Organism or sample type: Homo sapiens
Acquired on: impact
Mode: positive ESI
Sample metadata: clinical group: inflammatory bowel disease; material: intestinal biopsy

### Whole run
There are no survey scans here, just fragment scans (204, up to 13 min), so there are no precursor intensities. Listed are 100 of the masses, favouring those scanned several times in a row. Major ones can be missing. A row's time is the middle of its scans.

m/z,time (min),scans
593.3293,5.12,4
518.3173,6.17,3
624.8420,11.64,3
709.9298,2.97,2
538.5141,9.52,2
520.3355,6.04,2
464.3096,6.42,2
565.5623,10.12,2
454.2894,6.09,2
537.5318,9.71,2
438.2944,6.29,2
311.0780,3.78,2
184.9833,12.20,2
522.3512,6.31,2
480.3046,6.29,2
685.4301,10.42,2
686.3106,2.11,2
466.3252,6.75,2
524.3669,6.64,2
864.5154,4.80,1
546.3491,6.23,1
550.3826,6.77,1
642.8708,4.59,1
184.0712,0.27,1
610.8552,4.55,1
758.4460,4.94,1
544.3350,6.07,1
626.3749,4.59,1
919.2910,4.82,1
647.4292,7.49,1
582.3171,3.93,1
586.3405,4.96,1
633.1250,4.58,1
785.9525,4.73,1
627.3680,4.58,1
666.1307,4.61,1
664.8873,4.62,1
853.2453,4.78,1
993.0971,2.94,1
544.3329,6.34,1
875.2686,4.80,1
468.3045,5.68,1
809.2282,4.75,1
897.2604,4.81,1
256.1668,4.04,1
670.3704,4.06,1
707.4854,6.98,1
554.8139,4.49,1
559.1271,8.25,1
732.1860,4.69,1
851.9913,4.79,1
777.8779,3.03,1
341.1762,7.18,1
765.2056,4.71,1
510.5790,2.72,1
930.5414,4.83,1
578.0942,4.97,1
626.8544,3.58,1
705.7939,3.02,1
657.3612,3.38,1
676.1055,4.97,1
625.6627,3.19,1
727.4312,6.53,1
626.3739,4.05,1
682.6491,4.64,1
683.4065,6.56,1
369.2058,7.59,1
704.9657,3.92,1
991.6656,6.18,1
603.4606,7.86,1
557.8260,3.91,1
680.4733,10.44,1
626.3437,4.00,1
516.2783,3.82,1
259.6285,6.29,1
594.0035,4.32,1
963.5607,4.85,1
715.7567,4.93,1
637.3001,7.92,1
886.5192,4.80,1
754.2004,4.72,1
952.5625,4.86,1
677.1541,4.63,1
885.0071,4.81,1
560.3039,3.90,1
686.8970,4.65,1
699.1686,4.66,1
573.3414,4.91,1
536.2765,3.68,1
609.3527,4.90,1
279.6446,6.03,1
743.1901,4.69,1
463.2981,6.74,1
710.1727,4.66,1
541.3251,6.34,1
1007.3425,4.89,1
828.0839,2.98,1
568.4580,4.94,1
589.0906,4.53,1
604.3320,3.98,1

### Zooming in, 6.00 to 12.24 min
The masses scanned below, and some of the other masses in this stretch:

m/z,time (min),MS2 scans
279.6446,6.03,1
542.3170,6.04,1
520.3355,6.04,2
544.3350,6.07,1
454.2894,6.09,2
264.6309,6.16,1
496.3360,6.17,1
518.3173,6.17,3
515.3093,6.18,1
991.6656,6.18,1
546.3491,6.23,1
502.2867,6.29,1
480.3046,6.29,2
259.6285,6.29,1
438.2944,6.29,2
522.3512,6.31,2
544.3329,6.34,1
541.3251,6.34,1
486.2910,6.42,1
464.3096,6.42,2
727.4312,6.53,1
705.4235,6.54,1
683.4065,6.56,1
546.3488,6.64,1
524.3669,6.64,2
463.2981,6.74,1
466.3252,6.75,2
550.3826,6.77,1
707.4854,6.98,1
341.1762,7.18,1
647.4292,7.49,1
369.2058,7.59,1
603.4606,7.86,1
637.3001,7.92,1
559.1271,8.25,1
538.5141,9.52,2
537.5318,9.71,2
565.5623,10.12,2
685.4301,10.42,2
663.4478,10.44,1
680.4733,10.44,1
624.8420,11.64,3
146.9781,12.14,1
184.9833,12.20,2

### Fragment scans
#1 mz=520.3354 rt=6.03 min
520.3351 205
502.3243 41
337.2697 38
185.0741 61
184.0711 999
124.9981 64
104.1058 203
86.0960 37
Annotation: Level 3: LPC 18:2 | C26H50NO7P | [M+H]+.
Peaks:
  m/z 104.1058 C5H14NO+
  m/z 124.9981 C2H6O4P+
  m/z 184.0711 C5H15NO4P+
  m/z 502.3243 C26H49NO6P+
  m/z 520.3351 C26H51NO7P+ (precursor)

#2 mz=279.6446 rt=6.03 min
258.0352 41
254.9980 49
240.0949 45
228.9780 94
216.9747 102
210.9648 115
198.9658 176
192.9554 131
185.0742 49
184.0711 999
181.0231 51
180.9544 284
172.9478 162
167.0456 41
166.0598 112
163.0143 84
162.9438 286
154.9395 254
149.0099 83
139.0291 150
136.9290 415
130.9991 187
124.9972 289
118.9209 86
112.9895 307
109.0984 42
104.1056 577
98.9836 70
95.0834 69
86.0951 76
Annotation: Not annotated.

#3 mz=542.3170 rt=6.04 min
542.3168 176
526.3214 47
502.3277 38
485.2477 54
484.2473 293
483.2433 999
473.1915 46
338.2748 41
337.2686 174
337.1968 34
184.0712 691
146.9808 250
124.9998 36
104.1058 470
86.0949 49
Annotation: Elutes with scan 1, and the two masses fit one molecule, C26H50NO7P, as [M+H]+ there and [M+Na]+ here. Probably LPC 18:2, C26H50NO7P, as [M+Na]+. (p = 0.81).
Peaks:
  m/z 86.0949 C5H12N+
  m/z 104.1058 C5H14NO+
  m/z 146.9808 C2H5NaO4P+
  m/z 483.2433 C23H41NaO7P+
  m/z 542.3168 C26H50NNaO7P+ (precursor)

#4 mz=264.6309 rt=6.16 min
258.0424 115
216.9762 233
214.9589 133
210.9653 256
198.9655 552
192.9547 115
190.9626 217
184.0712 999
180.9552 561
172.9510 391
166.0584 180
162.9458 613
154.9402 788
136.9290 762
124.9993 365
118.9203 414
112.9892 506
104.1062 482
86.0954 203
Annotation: No confident match or formula.

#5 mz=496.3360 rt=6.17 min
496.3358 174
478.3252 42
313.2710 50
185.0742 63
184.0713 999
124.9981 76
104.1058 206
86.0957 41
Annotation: Fragments are those of a lysophosphatidylcholine. Mass fits LPC 16:0, C24H50NO7P, as [M+H]+. Branching and the place of the chain on the backbone are not determined.
Peaks:
  m/z 86.0957 C5H12N+
  m/z 104.1058 C5H14NO+
  m/z 124.9981 C2H6O4P+
  m/z 184.0713 C5H15NO4P+
  m/z 313.2710 C19H37O3+
  m/z 478.3252 C24H49NO6P+
  m/z 496.3358 C24H51NO7P+ (precursor)

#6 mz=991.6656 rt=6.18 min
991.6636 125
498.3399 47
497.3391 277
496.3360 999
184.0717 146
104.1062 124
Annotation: Comes out with scan 5, and the two masses fit one molecule, C24H50NO7P, as [M+H]+ there and [2M+H]+ here. So this ion is probably C48H101N2O14P2+.
Peaks:
  m/z 104.1062 C5H14NO+
  m/z 184.0717 C5H15NO4P+
  m/z 496.3360 C31H46NO4+
  m/z 991.6636 C48H101N2O14P2+ (precursor)

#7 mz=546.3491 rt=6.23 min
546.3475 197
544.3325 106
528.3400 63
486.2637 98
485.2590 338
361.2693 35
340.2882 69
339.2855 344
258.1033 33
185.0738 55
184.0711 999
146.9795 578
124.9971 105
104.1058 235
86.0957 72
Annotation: Likely formula C28H52NO7P ([M+H]+, ion C28H53NO7P+). (p = 0.84). Likely class: Glycerophospholipids.
Peaks:
  m/z 86.0957 C5H12N+
  m/z 104.1058 C5H14NO+
  m/z 184.0711 C5H15NO4P+
  m/z 339.2855 C21H39O3+
  m/z 528.3400 C28H51NO6P+
  m/z 546.3475 C28H53NO7P+ (precursor)

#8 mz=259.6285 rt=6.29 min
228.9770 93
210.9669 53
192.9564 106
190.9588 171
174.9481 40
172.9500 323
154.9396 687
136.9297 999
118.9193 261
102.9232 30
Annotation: Likely inorganic or metal-containing ion. (p = 0.80)

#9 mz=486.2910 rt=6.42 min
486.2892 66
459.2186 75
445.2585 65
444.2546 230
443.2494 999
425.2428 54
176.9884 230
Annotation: Probably LPE O-18:2, C23H46NO6P, as [M+Na]+. (p = 0.88).
Peaks:
  m/z 443.2494 C21H41NaO6P+
  m/z 486.2892 C23H46NNaO6P+ (precursor)

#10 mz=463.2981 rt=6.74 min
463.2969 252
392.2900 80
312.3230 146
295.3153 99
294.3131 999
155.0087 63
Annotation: Best ion formula, uncertain: C25H44NaO6+. A better scan would help confirm this.

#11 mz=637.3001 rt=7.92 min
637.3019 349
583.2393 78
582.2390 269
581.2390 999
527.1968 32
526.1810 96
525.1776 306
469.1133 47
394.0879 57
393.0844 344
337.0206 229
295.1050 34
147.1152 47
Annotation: Best ion formula, uncertain: C33H51O8P2+.

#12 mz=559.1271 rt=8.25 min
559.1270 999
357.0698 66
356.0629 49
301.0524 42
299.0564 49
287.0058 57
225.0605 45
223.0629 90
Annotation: Likely siloxane background ion. A better scan would help confirm this. (p = 0.93)

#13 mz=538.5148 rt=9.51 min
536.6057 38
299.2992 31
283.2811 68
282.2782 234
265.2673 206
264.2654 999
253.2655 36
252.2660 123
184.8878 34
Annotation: Lipid Cer 18:1;O2/16:0 (C34H67NO3, [M+H]+), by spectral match. Class: ceramide.
Peaks:
  m/z 252.2660 C17H34N+
  m/z 264.2654 C18H34N+

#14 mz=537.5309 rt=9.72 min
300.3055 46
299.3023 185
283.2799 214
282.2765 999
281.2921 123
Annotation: [M+H]+ of C34H68N2O2; a weak lead is N-[2-(hexadecanoylamino)ethyl]hexadecanamide, CCCCCCCCCCCCCCCC(=O)NCCNC(=O)CCCCCCCCCCCCCCC or something close to it. (p = 0.68). Likely class: Fatty Acyls.
Peaks:
  m/z 281.2921 C18H37N2+
  m/z 282.2765 C18H36NO+
  m/z 299.3023 C18H39N2O+

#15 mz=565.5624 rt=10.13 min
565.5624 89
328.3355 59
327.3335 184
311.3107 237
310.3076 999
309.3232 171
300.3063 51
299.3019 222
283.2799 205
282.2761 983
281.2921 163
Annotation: [M+H]+ of C36H72N2O2; probably N-[2-(hexadecanoylamino)ethyl]octadecanamide, CCCCCCCCCCCCCCCCCC(=O)NCCNC(=O)CCCCCCCCCCCCCCC or a near isomer. (p = 0.73). Likely class: Fatty Acyls.
Peaks:
  m/z 281.2921 C18H37N2+
  m/z 282.2761 C18H36NO+
  m/z 299.3019 C18H39N2O+
  m/z 309.3232 C20H41N2+
  m/z 310.3076 C20H40NO+
  m/z 327.3335 C20H43N2O+
  m/z 565.5624 C36H73N2O2+ (precursor)

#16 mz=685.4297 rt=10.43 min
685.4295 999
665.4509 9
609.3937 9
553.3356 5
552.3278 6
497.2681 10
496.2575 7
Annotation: Best ion formula, uncertain: C42H63NaO4P+. This ion alone may not settle the call.

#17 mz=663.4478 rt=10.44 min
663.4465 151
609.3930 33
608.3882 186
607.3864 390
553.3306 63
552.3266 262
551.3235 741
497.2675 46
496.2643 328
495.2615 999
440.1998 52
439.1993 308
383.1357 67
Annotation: Ion formula C42H64O4P+; adduct and structure open. (p = 0.95). Likely class: Organic phosphoric acids and derivatives.
Peaks:
  m/z 383.1357 C22H24O4P+
  m/z 439.1993 C26H32O4P+
  m/z 495.2615 C30H40O4P+
  m/z 551.3235 C34H48O4P+
  m/z 663.4465 C42H64O4P+ (precursor)

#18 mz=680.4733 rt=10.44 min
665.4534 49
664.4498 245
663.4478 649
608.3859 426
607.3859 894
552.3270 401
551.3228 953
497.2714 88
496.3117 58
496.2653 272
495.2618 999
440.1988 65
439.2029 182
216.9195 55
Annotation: Best ion formula, uncertain: C42H67NO4P+.

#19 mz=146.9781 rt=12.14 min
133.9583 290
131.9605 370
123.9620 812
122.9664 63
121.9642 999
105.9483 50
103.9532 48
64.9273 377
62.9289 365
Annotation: Likely inorganic or metal-containing ion. (p = 0.80)

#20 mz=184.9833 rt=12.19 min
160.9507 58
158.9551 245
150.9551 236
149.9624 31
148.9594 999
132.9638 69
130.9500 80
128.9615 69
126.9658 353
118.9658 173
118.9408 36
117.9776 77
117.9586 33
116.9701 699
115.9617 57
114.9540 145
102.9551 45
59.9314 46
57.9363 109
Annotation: Likely inorganic or metal-containing ion. (p = 0.80)

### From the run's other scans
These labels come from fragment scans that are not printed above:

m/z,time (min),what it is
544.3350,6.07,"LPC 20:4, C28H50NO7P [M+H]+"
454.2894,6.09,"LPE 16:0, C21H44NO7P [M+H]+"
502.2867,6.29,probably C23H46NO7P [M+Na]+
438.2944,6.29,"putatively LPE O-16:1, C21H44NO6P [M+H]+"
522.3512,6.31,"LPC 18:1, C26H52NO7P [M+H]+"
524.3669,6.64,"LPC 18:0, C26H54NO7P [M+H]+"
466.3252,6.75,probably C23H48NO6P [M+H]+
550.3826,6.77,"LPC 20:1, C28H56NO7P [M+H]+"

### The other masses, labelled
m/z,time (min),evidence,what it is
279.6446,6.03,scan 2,unassigned
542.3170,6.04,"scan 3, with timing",probably [M+Na]+ of the molecule that gives 520.3355 (LPC 18:2)
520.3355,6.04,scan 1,"LPC 18:2, C26H50NO7P [M+H]+"
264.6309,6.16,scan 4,unassigned
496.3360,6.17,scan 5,"LPC 16:0, C24H50NO7P [M+H]+"
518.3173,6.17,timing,probably [M+Na]+ of the molecule that gives 496.3360 (LPC 16:0)
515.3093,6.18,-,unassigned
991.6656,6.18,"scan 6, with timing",probably [2M+H]+ of the molecule that gives 496.3360 (LPC 16:0)
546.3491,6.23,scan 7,probably C28H52NO7P [M+H]+
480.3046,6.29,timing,probably [M+H]+ of the molecule that gives 502.2867 (C23H46NO7P)
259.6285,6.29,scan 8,probably an inorganic or metal-containing ion
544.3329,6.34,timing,probably [M+Na]+ of the molecule that gives 522.3512 (LPC 18:1)
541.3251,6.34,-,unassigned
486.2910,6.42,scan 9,"likely LPE O-18:2, C23H46NO6P [M+Na]+"
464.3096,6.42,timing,probably [M+H]+ of the molecule that gives 486.2910 (likely LPE O-18:2)
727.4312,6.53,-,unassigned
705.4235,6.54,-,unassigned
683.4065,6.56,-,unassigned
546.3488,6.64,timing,probably [M+Na]+ of the molecule that gives 524.3669 (LPC 18:0)
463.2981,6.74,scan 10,tentatively C25H44NaO6+
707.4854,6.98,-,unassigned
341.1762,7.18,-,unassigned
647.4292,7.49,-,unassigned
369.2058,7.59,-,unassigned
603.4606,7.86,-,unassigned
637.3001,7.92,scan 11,tentatively C33H51O8P2+
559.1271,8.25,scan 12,probably a siloxane background ion
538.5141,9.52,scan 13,"putatively Cer 18:1;O2/16:0, C34H67NO3 [M+H]+"
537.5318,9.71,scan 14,"tentatively N-[2-(hexadecanoylamino)ethyl]hexadecanamide or an isomer, C34H68N2O2 [M+H]+, usually a lab contaminant"
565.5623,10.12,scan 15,"likely N-[2-(hexadecanoylamino)ethyl]octadecanamide or an isomer, C36H72N2O2 [M+H]+, usually a lab contaminant"
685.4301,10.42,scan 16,tentatively C42H63NaO4P+
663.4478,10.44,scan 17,C42H64O4P+
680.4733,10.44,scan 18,tentatively C42H67NO4P+
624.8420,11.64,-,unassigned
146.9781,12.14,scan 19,probably an inorganic or metal-containing ion
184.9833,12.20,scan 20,probably an inorganic or metal-containing ion

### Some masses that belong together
- At 6.04 min, 2 masses probably come from one molecule, LPC 18:2 (C26H50NO7P): 520.3355 [M+H]+ and 542.3170 [M+Na]+.
- At 6.17 min, 3 masses probably come from one molecule, LPC 16:0 (C24H50NO7P): 496.3360 [M+H]+, 518.3173 [M+Na]+ and 991.6656 [2M+H]+.
- At 6.29 min, 2 masses probably come from one molecule, C23H46NO7P: 502.2867 [M+Na]+ and 480.3046 [M+H]+.
- At 6.31 min, 2 masses probably come from one molecule, LPC 18:1 (C26H52NO7P): 522.3512 [M+H]+ and 544.3329 [M+Na]+.
- At 6.42 min, 2 masses probably come from one molecule, likely LPE O-18:2 (C23H46NO6P): 486.2910 [M+Na]+ and 464.3096 [M+H]+.
- At 6.64 min, 2 masses probably come from one molecule, LPC 18:0 (C26H54NO7P): 524.3669 [M+H]+ and 546.3488 [M+Na]+.